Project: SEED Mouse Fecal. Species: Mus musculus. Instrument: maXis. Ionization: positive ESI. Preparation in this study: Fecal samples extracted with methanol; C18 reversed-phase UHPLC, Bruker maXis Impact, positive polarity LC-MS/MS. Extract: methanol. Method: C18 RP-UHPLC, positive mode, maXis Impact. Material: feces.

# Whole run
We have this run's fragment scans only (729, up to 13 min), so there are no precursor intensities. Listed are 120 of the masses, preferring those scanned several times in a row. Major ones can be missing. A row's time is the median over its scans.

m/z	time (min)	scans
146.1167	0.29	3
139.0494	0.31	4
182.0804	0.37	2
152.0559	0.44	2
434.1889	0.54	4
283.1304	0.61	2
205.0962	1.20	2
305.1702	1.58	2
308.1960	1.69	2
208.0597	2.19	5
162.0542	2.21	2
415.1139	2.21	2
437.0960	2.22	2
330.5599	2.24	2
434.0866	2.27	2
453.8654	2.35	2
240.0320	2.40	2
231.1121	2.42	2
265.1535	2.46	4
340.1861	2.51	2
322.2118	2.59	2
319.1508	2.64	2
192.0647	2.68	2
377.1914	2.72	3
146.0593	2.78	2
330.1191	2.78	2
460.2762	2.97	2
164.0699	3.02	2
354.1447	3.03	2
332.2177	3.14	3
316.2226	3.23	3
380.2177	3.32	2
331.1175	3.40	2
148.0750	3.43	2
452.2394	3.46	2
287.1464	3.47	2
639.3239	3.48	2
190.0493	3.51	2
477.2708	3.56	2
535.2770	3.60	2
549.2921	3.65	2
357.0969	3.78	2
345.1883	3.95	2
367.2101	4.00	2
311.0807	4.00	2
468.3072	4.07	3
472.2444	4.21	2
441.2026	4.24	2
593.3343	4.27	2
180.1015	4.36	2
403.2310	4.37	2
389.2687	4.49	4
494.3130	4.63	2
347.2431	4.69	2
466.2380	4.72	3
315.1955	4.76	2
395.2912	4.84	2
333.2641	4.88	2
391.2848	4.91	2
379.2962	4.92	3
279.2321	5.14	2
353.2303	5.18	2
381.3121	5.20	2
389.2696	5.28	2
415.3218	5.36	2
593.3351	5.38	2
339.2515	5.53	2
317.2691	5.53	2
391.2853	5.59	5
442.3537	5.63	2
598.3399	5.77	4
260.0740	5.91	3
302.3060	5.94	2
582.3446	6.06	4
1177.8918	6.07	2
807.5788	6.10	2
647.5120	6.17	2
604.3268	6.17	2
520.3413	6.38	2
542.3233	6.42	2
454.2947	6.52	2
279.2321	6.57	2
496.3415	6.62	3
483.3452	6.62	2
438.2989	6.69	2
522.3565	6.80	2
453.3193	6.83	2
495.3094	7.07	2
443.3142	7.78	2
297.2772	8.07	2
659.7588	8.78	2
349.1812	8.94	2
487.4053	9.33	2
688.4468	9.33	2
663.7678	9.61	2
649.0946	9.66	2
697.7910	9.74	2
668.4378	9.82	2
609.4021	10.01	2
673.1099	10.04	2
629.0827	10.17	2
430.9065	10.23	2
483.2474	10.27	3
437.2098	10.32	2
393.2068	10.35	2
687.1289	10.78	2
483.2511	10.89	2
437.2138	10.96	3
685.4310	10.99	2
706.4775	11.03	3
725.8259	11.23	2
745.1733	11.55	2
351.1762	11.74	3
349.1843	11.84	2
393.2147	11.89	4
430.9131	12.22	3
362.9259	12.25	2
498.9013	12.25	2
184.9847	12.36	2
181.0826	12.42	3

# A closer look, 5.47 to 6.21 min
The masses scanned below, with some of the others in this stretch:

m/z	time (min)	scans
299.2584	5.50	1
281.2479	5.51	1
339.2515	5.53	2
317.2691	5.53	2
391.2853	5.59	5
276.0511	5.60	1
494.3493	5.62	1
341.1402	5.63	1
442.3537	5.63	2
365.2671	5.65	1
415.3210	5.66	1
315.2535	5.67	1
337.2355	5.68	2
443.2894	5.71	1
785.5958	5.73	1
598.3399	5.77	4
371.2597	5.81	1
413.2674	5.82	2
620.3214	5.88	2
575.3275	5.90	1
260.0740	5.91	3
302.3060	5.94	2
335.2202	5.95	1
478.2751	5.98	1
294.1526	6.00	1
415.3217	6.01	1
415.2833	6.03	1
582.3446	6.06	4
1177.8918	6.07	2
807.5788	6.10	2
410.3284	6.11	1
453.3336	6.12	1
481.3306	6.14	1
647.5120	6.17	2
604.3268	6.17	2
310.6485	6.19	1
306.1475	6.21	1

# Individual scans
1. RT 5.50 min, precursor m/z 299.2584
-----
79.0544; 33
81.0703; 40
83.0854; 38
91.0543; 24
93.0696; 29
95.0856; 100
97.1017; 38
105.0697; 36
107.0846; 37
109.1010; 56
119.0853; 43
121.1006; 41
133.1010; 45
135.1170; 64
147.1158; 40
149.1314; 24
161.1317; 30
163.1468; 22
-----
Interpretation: The ion is C18H35O3+. (p = 0.99).
Assigned peaks:
  79.0544: C6H7+
  81.0703: C6H9+
  83.0854: C6H11+
  91.0543: C7H7+
  93.0696: C7H9+
  95.0856: C7H11+
  97.1017: C7H13+
  105.0697: C8H9+
  107.0846: C8H11+
  109.1010: C8H13+ (loss of C10H22O3)
  119.0853: C9H11+
  121.1006: C9H13+
  133.1010: C10H13+
  135.1170: C10H15+
  147.1158: C11H15+
  149.1314: C11H17+
  161.1317: C12H17+
  163.1468: C12H19+

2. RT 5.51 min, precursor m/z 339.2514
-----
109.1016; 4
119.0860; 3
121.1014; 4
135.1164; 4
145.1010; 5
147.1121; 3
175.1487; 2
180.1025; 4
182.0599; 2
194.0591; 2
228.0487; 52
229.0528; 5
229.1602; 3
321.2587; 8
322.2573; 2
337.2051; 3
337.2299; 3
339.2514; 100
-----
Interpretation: The ion is C20H35O4+. A better scan would help confirm this.

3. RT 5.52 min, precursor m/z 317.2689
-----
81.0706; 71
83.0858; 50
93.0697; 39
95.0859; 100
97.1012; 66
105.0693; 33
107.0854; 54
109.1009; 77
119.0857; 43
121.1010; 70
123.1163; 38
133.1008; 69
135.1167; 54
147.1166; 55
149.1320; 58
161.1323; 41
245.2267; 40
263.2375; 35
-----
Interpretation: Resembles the [M+H]+ spectrum of 8-hydroxy-8-(3-octyloxiran-2-yl)octanoic acid (CCCCCCCCC1OC1C(O)CCCCCCC(=O)O, m/z 315.2530); the precursor differs by +H2. Formula C18H36O4, [M+H]+. Treat the relationship as a lead only.
Assigned peaks:
  81.0706: C6H9+
  83.0858: C6H11+
  93.0697: C7H9+
  95.0859: C7H11+
  97.1012: C7H13+
  105.0693: C8H9+
  107.0854: C8H11+
  109.1009: C8H13+
  119.0857: C9H11+
  121.1010: C9H13+
  123.1163: C9H15+
  133.1008: C10H13+
  135.1167: C10H15+
  147.1166: C11H15+
  149.1320: C11H17+
  161.1323: C12H17+
  245.2267: C18H29+
  263.2375: C18H31O+ (loss of 3 H2O)

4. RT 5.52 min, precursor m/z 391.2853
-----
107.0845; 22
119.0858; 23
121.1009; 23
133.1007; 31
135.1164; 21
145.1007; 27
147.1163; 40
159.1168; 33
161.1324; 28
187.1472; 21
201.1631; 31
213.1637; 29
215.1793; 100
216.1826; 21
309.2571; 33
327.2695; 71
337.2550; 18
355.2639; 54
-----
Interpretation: [M+H]+, C24H38O4, CC(CCC(=O)O)C1CCC2C3CCC4CC(O)CCC4(C)C3CC(=O)C12C, 12-Ketolithocholic acid [level 2]. Compound class: Steroids and steroid derivatives.
Assigned peaks:
  107.0845: C8H11+
  119.0858: C9H11+
  121.1009: C9H13+
  133.1007: C10H13+
  135.1164: C10H15+
  145.1007: C11H13+
  147.1163: C11H15+
  159.1168: C12H15+
  161.1324: C12H17+
  187.1472: C14H19+
  201.1631: C15H21+ (loss of C9H18O4)
  213.1637: C16H21+ (loss of C8H18O4)
  215.1793: C16H23+ (loss of C8H16O4)
  309.2571: C23H33+
  327.2695: C23H35O+ (loss of CH2O2 + H2O)
  337.2550: C24H33O+ (loss of 3 H2O)
  355.2639: C24H35O2+ (loss of 2 H2O)

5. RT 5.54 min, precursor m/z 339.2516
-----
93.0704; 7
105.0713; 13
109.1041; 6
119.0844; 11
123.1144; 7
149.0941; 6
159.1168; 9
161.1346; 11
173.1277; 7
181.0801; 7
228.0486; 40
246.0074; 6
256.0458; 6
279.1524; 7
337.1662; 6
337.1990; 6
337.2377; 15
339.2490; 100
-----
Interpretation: Comes out with scan 3, and together they fit one molecule, C18H36O4, as [M+H]+ there and [M+Na]+ here. From this scan alone: The ion is C20H35O4+. A better scan would help confirm this.

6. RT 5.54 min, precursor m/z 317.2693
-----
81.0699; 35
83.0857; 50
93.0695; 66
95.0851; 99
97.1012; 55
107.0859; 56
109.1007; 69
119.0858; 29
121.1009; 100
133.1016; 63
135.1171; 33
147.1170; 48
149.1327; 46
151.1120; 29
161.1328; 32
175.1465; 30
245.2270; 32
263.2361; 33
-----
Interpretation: Level 3: related to the [M+H]+ ion of 8-hydroxy-8-(3-octyloxiran-2-yl)octanoic acid, CCCCCCCCC1OC1C(O)CCCCCCC(=O)O, with +H2 (+2.0157 Da). Ion C18H37O4+, neutral C18H36O4. The scaffold is a hypothesis.
Assigned peaks:
  81.0699: C6H9+
  83.0857: C6H11+
  93.0695: C7H9+
  95.0851: C7H11+
  97.1012: C7H13+
  107.0859: C8H11+
  109.1007: C8H13+
  119.0858: C9H11+
  121.1009: C9H13+
  133.1016: C10H13+
  135.1171: C10H15+
  147.1170: C11H15+
  149.1327: C11H17+
  151.1120: C10H15O+
  161.1328: C12H17+
  245.2270: C18H29+
  263.2361: C18H31O+ (loss of 3 H2O)

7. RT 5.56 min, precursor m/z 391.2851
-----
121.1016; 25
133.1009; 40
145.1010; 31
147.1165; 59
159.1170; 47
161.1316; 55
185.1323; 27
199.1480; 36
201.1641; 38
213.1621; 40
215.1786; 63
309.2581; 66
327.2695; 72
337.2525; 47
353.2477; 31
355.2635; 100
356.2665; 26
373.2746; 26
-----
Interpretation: C24H38O4, seen as [M+H]+. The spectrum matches 12-Ketolithocholic acid, CC(CCC(=O)O)C1CCC2C3CCC4CC(O)CCC4(C)C3CC(=O)C12C (MSI level 2). Isomers are not excluded. Belongs to Steroids and steroid derivatives.
Assigned peaks:
  121.1016: C9H13+
  133.1009: C10H13+
  145.1010: C11H13+
  147.1165: C11H15+
  159.1170: C12H15+
  161.1316: C12H17+
  185.1323: C14H17+
  199.1480: C15H19+ (loss of C9H20O4)
  201.1641: C15H21+ (loss of C9H18O4)
  213.1621: C16H21+ (loss of C8H18O4)
  215.1786: C16H23+ (loss of C8H16O4)
  309.2581: C23H33+
  327.2695: C23H35O+ (loss of CH2O2 + H2O)
  337.2525: C24H33O+ (loss of 3 H2O)
  355.2635: C24H35O2+ (loss of 2 H2O)
  373.2746: C24H37O3+ (loss of H2O)

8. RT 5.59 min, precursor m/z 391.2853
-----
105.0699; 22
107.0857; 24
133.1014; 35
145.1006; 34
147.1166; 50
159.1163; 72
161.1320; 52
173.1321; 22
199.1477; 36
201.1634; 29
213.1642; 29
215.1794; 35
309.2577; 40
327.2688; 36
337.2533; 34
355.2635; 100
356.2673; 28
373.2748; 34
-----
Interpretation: The ion is C24H39O4+. (p = 0.98). Likely class: Steroids and steroid derivatives. A better scan would help confirm this.
Assigned peaks:
  105.0699: C8H9+
  107.0857: C8H11+
  133.1014: C10H13+
  145.1006: C11H13+
  147.1166: C11H15+
  159.1163: C12H15+
  161.1320: C12H17+
  173.1321: C13H17+
  199.1477: C15H19+ (loss of C9H20O4)
  201.1634: C15H21+ (loss of C9H18O4)
  213.1642: C16H21+ (loss of C8H18O4)
  215.1794: C16H23+ (loss of C8H16O4)
  309.2577: C23H33+
  327.2688: C23H35O+ (loss of CH2O2 + H2O)
  337.2533: C24H33O+ (loss of 3 H2O)
  355.2635: C24H35O2+ (loss of 2 H2O)
  373.2748: C24H37O3+ (loss of H2O)
Candidates for C24H38O4 [M+H]+, with the chance of each:
  3a,7k-chenodeoxy-cholic-acid, CC(CCC(=O)O)C1CCC2C3C(=O)CC4CC(O)CCC4(C)C3CCC12C 0.06
  Apocholic acid, CC(CCC(=O)O)C1CCC2=C3CCC4CC(O)CCC4(C)C3CC(O)C21C 0.05
  something else 0.89

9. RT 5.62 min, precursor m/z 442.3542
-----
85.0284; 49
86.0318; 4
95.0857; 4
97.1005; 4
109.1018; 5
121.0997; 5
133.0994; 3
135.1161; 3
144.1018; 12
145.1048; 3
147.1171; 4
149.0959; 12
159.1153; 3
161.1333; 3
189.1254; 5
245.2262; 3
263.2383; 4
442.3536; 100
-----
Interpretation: Level 3: CAR 18:1;O | C25H47NO5 | [M+H]+.
Assigned peaks:
  85.0284: C4H5O2+
  95.0857: C7H11+
  97.1005: C7H13+
  109.1018: C8H13+
  121.0997: C9H13+
  133.0994: C10H13+
  135.1161: C10H15+
  144.1018: C7H14NO2+
  147.1171: C11H15+
  149.0959: C10H13O+
  159.1153: C12H15+
  161.1333: C12H17+
  189.1254: C13H17O+
  263.2383: C18H31O+ (loss of C7H17NO4)
  442.3536: precursor

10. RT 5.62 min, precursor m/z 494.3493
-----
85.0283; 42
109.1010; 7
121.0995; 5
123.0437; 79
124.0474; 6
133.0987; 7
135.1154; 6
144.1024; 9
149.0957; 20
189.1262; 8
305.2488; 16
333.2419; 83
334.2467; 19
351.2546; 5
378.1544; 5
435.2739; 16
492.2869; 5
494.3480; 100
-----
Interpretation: Fragments are those of a acylcarnitine. Mass fits CAR 21:4;O2, C28H47NO6, as [M+H]+. The places of the oxygens and of any double bond are not determined.
Assigned peaks:
  85.0283: C4H5O2+
  109.1010: C8H13+
  121.0995: C9H13+
  123.0437: C7H7O2+
  135.1154: C10H15+
  144.1024: C7H14NO2+
  149.0957: C10H13O+
  189.1262: C13H17O+
  305.2488: C20H33O2+ (loss of C8H15NO4)
  333.2419: C21H33O3+ (loss of C7H15NO3)
  351.2546: C21H35O4+ (loss of C7H13NO2)
  435.2739: C25H39O6+ (loss of C3H9N)
  494.3480: precursor

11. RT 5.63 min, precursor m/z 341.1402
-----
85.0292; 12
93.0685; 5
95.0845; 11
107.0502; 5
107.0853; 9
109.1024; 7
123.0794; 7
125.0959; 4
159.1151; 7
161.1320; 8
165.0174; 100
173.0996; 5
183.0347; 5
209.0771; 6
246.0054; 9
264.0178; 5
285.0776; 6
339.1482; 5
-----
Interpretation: Tentatively 8-Prenylnaringenin, CC(C)=CCc1c(O)cc(O)c2c1OC(c1ccc(O)cc1)CC2=O (C20H20O5, [M+H]+). (p = 0.58).
Assigned peaks:
  85.0292: C4H5O2+
  93.0685: C7H9+
  95.0845: C7H11+
  107.0502: C7H7O+
  107.0853: C8H11+
  109.1024: C8H13+
  123.0794: C8H11O+
  125.0959: C8H13O+
  159.1151: C12H15+ (loss of C8H6O5)
  161.1320: C12H17+ (loss of C8H4O5)
  165.0174: C8H5O4+ (loss of C12H16O)
  285.0776: C16H13O5+ (loss of C4H8)
Candidates for C20H20O5 [M+H]+, with the chance of each:
  8-Prenylnaringenin, CC(C)=CCc1c(O)cc(O)c2c1OC(c1ccc(O)cc1)CC2=O 0.58
  6-Prenylnaringenin, CC(C)=CCc1c(O)cc2c(c1O)C(=O)CC(c1ccc(O)cc1)O2 0.04
  something else 0.38

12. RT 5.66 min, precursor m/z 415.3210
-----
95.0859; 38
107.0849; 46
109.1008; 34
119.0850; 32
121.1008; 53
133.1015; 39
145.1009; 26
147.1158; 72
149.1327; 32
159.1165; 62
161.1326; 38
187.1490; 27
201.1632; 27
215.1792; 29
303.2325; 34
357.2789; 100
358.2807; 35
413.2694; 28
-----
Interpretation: The ion is C27H43O3+. (p = 1.00). Likely class: Steroids and steroid derivatives.
Assigned peaks:
  95.0859: C7H11+
  107.0849: C8H11+
  109.1008: C8H13+
  119.0850: C9H11+
  121.1008: C9H13+
  133.1015: C10H13+
  145.1009: C11H13+
  147.1158: C11H15+
  149.1327: C11H17+
  159.1165: C12H15+
  161.1326: C12H17+
  187.1490: C14H19+
  201.1632: C15H21+
  215.1792: C16H23+
  303.2325: C20H31O2+ (loss of C7H12O)
  357.2789: C24H37O2+ (loss of C3H6O)

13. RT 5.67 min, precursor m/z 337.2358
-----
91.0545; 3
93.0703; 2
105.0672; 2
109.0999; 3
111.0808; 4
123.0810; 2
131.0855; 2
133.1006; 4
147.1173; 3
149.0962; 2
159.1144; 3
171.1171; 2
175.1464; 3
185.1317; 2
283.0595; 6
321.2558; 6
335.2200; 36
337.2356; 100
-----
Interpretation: Best ion formula, uncertain: C20H33O4+. A better scan would help confirm this.

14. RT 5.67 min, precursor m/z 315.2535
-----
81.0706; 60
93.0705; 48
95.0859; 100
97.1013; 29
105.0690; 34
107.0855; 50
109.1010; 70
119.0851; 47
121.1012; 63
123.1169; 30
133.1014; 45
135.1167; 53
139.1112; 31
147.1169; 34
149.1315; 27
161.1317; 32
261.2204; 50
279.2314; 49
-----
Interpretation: Likely formula C18H34O4 ([M+H]+, ion C18H35O4+). (p = 0.90).
Assigned peaks:
  81.0706: C6H9+
  93.0705: C7H9+
  95.0859: C7H11+
  97.1013: C7H13+
  105.0690: C8H9+
  107.0855: C8H11+
  109.1010: C8H13+
  119.0851: C9H11+
  121.1012: C9H13+
  123.1169: C9H15+ (loss of C9H20O4)
  133.1014: C10H13+
  135.1167: C10H15+
  139.1112: C9H15O+ (loss of C9H20O3)
  147.1169: C11H15+
  149.1315: C11H17+
  161.1317: C12H17+
  261.2204: C18H29O+ (loss of 3 H2O)
  279.2314: C18H31O2+ (loss of 2 H2O)
Candidates for C18H34O4 [M+H]+, with the chance of each:
  18-hydroxy-(9,10)-epoxy-octadecanoate, O=C(O)CCCCCCCC1OC1CCCCCCCCO 0.11
  something else 0.89

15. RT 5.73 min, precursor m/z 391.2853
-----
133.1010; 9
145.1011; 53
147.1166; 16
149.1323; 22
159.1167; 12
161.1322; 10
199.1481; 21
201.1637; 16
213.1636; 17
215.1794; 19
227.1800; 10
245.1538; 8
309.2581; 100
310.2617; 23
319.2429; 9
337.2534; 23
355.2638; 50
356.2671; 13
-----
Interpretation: [M+H]+ of 12-Ketolithocholic acid (C24H38O4); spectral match. C1CC2C3CCC4CC(O)CCC4(C)C3CC(=O)C2(C)C1C(C)CCC(=O)O. Belongs to Lipids and lipid-like molecules / Steroids and steroid derivatives.
Assigned peaks:
  133.1010: C10H13+
  145.1011: C11H13+
  147.1166: C11H15+
  149.1323: C11H17+
  159.1167: C12H15+
  161.1322: C12H17+
  199.1481: C15H19+ (loss of C9H20O4)
  201.1637: C15H21+ (loss of C9H18O4)
  213.1636: C16H21+ (loss of C8H18O4)
  215.1794: C16H23+ (loss of C8H16O4)
  227.1800: C17H23+ (loss of C7H16O4)
  245.1538: C16H21O2+ (loss of C8H18O2)
  309.2581: C23H33+
  319.2429: C24H31+
  337.2534: C24H33O+ (loss of 3 H2O)
  355.2638: C24H35O2+ (loss of 2 H2O)

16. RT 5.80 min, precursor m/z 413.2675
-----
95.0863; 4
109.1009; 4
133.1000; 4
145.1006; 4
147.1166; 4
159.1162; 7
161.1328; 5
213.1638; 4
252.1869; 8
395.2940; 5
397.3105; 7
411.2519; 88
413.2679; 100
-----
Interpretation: Best ion formula, uncertain: C24H38NaO4+. A better scan would help confirm this.

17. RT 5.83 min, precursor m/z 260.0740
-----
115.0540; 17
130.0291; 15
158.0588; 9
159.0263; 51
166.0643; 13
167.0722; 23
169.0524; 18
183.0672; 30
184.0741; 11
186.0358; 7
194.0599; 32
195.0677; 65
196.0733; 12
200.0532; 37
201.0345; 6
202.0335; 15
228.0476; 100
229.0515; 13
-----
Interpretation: Best ion formula, uncertain: C14H14NO2S+. (p = 0.89).
Assigned peaks:
  115.0540: C9H7+ (loss of C5H7NO2S)
  158.0588: C10H8NO+ (loss of C4H6OS)
  159.0263: C10H7S+ (loss of C4H7NO2)
  166.0643: C12H8N+ (loss of C2H6O2S)
  186.0358: C11H8NS+ (loss of C3H6O2)
  194.0599: C13H8NO+
  200.0532: C12H10NS+ (loss of C2H4O2)
  201.0345: C12H9OS+ (loss of C2H5NO)
  202.0335: C11H8NOS+ (loss of C3H6O)
  228.0476: C13H10NOS+ (loss of CH4O)

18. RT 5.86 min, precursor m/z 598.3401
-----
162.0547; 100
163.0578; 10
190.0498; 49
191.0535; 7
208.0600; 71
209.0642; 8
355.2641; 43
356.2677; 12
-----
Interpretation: Candidate ion formulas, none certain: C34H48NO8+, score 0.09. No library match. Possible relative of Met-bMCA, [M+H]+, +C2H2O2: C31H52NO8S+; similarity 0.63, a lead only.

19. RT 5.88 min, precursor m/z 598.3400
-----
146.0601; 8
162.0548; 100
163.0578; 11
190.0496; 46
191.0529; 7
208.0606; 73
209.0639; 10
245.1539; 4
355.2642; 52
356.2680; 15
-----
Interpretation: Candidate ion formulas, none certain: C34H48NO8+, score 0.10; C31H52NO8S+, score 0.08. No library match. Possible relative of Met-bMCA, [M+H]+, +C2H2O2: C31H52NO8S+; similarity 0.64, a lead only.

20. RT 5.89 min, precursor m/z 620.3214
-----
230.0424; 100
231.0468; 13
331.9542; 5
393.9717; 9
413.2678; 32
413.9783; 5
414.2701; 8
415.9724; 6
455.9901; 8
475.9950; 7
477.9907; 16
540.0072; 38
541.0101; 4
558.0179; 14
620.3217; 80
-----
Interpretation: Best ion formula, uncertain: C34H47NNaO8+. Another ion of the same compound would help confirm this. (p = 0.65)

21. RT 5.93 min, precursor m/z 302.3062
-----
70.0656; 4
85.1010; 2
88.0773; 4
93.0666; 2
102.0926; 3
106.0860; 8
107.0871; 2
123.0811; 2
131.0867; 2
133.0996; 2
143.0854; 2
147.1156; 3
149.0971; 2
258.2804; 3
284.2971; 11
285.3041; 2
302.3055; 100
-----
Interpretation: The ion is C18H40NO2+. (p = 0.99).
Assigned peaks:
  85.1010: C6H13+
  258.2804: C16H36NO+ (loss of C2H4O)
  284.2971: C18H38NO+ (loss of H2O)
  302.3055: precursor

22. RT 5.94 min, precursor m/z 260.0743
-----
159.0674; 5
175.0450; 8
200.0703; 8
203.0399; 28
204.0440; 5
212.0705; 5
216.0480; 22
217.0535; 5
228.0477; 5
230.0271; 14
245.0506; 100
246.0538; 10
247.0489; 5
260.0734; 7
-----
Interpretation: Likely formula C14H13NO2S ([M+H]+, ion C14H14NO2S+). (p = 0.88).
Assigned peaks:
  200.0703: C12H10NO2+ (loss of C2H4S)
  212.0705: C13H10NO2+ (loss of CH4S)
  216.0480: C12H10NOS+ (loss of C2H4O)
  228.0477: C13H10NOS+ (loss of CH4O)
  230.0271: C12H8NO2S+ (loss of C2H6)
  260.0734: precursor

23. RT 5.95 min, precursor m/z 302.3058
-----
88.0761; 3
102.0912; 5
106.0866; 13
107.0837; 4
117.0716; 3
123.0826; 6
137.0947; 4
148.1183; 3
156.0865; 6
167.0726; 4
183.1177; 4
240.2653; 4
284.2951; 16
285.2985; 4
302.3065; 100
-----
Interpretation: Likely formula C18H39NO2 ([M+H]+, ion C18H40NO2+). (p = 0.84).
Assigned peaks:
  88.0761: C4H10NO+
  102.0912: C5H12NO+
  106.0866: C4H12NO2+ (loss of C14H28)
  107.0837: C8H11+
  240.2653: C16H34N+ (loss of C2H6O2)
  284.2951: C18H38NO+ (loss of H2O)
  302.3065: precursor
Candidates, with the chance of each:
  stearic acid, CCCCCCCCCCCCCCCCCC(=O)O as [M+NH4]+ 0.09
  2,2'-(Tetradecylimino)diethanol, CCCCCCCCCCCCCCN(CCO)CCO as [M+H]+ 0.05
  something else 0.86

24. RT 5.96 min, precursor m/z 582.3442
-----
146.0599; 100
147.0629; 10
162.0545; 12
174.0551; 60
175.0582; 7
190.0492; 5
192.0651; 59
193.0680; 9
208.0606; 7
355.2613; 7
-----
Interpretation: Candidate ion formulas, none certain: C34H48NO7+, score 0.22. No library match.

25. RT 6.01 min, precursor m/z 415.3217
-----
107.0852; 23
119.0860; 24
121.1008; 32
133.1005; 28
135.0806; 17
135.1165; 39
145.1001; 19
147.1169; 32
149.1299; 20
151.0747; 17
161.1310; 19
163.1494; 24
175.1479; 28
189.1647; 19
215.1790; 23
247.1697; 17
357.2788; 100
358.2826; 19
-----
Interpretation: Formula only (level 4): ion C27H43O3+; adduct uncertain.
Assigned peaks:
  107.0852: C8H11+
  119.0860: C9H11+
  121.1008: C9H13+
  133.1005: C10H13+
  135.0806: C9H11O+
  135.1165: C10H15+
  145.1001: C11H13+
  147.1169: C11H15+
  151.0747: C9H11O2+
  161.1310: C12H17+
  163.1494: C12H19+
  175.1479: C13H19+
  189.1647: C14H21+
  215.1790: C16H23+
  247.1697: C16H23O2+ (loss of C11H20O)
  357.2788: C24H37O2+ (loss of C3H6O)

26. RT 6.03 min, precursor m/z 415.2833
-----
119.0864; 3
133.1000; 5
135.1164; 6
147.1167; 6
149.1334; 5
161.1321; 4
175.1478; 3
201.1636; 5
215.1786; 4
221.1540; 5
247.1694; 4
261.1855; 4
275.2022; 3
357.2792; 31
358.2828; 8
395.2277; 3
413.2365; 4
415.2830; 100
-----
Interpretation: The ion is C24H40NaO4+. (p = 1.00). Likely class: Steroids and steroid derivatives.
Assigned peaks:
  119.0864: C9H11+
  135.1164: C10H15+
  147.1167: C11H15+
  149.1334: C11H17+
  161.1321: C12H17+
  175.1478: C13H19+
  201.1636: C15H21+
  221.1540: C14H21O2+ (loss of C10H19NaO2)
  247.1694: C16H23O2+ (loss of C8H17NaO2)
  261.1855: C17H25O2+ (loss of C7H15NaO2)
  275.2022: C18H27O2+ (loss of C6H13NaO2)
  415.2830: precursor

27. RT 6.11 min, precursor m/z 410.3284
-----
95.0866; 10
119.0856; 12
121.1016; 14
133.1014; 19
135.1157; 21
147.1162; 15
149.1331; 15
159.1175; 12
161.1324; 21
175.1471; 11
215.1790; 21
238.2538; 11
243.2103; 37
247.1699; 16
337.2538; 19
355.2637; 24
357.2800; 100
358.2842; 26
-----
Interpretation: Tentative: Deoxycholic acid (C24H40O4, [M+NH4]+), CC(CCC(=O)O)C1CCC2C3CCC4CC(O)CCC4(C)C3CC(O)C12C, or a close isomer. Could also be ChenoDeoxyCholic acid (CC(CCC(=O)O)C1CCC2C3C(O)CC4CC(O)CCC4(C)C3CCC12C). (Lipids and lipid-like molecules / Steroids and steroid derivatives).
Assigned peaks:
  95.0866: C7H11+
  119.0856: C9H11+
  121.1016: C9H13+
  133.1014: C10H13+
  135.1157: C10H15+
  147.1162: C11H15+
  149.1331: C11H17+
  159.1175: C12H15+
  161.1324: C12H17+
  175.1471: C13H19+
  215.1790: C16H23+
  357.2800: C24H37O2+ (loss of 2 H2O + NH3)

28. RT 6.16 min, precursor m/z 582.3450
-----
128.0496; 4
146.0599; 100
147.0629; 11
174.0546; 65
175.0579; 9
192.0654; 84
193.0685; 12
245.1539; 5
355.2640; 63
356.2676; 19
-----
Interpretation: Candidate ion formulas, none certain: C34H48NO7+, score 0.11; C31H52NO7S+, score 0.09. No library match. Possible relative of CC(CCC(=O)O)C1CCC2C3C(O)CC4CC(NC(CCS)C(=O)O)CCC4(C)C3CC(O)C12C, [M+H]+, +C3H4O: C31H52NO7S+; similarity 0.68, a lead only.

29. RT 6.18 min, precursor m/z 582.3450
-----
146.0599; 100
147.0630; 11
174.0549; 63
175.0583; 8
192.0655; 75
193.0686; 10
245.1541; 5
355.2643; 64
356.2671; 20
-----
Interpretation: Best ion formula, uncertain: C34H48NO7+. Another ion of the same compound would help confirm this. (p = 0.50).
Assigned peaks:
  146.0599: C9H8NO+
  174.0549: C10H8NO2+
  192.0655: C10H10NO3+
  245.1541: C16H21O2+
  355.2643: C24H35O2+

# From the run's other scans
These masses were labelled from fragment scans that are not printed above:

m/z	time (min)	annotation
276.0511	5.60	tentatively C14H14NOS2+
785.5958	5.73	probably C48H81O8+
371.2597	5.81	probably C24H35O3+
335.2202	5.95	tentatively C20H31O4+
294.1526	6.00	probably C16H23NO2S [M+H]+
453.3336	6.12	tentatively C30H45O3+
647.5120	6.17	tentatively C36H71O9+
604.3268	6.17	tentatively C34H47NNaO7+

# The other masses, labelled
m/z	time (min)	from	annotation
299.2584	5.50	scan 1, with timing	probably [M+H-H2O]+ of the molecule that gives 317.2691 (C18H36O4)
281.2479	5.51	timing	probably [M+H-2H2O]+ of the molecule that gives 317.2691 (C18H36O4)
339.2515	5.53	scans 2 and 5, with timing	probably C20H35O4+, though it may just be [M+Na]+ of the molecule that gives 317.2691 (C18H36O4)
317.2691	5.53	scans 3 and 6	probably C18H36O4 [M+H]+
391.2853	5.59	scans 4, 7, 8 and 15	putatively 12-Ketolithocholic acid, C24H38O4 [M+H]+
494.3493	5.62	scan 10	CAR 21:4;O2, C28H47NO6 [M+H]+
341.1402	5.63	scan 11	tentatively 8-Prenylnaringenin, C20H20O5 [M+H]+
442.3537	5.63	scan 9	CAR 18:1;O, C25H47NO5 [M+H]+
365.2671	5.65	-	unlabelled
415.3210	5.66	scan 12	C27H43O3+
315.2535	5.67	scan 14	probably C18H34O4 [M+H]+
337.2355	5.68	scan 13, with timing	tentatively C20H33O4+, though it may just be [M+Na]+ of the molecule that gives 315.2535 (C18H34O4)
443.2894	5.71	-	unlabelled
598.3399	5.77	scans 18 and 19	unlabelled
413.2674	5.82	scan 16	tentatively C24H38NaO4+
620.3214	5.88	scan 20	tentatively C34H47NNaO8+
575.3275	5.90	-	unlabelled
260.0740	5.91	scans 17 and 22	probably C14H13NO2S [M+H]+
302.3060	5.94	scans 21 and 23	probably C18H39NO2 [M+H]+
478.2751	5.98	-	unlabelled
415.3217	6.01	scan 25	C27H43O3+
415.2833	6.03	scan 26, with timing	probably [M+Na]+ of the molecule that gives 410.3284 (tentatively Deoxycholic acid or an isomer)
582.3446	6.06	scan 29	tentatively C34H48NO7+
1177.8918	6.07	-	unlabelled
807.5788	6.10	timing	probably [2M+Na]+ of the molecule that gives 410.3284 (tentatively Deoxycholic acid or an isomer)
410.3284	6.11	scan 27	tentatively Deoxycholic acid or an isomer, C24H40O4 [M+NH4]+
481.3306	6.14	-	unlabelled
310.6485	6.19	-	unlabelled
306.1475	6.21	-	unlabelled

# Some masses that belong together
- At 5.53 min, 3 masses probably come from one molecule, C18H36O4: 317.2691 [M+H]+, 299.2584 [M+H-H2O]+ and 281.2479 [M+H-2H2O]+.
- At 6.11 min, 3 masses probably come from one molecule, tentatively Deoxycholic acid or an isomer (C24H40O4): 410.3284 [M+NH4]+, 415.2833 [M+Na]+ and 807.5788 [2M+Na]+.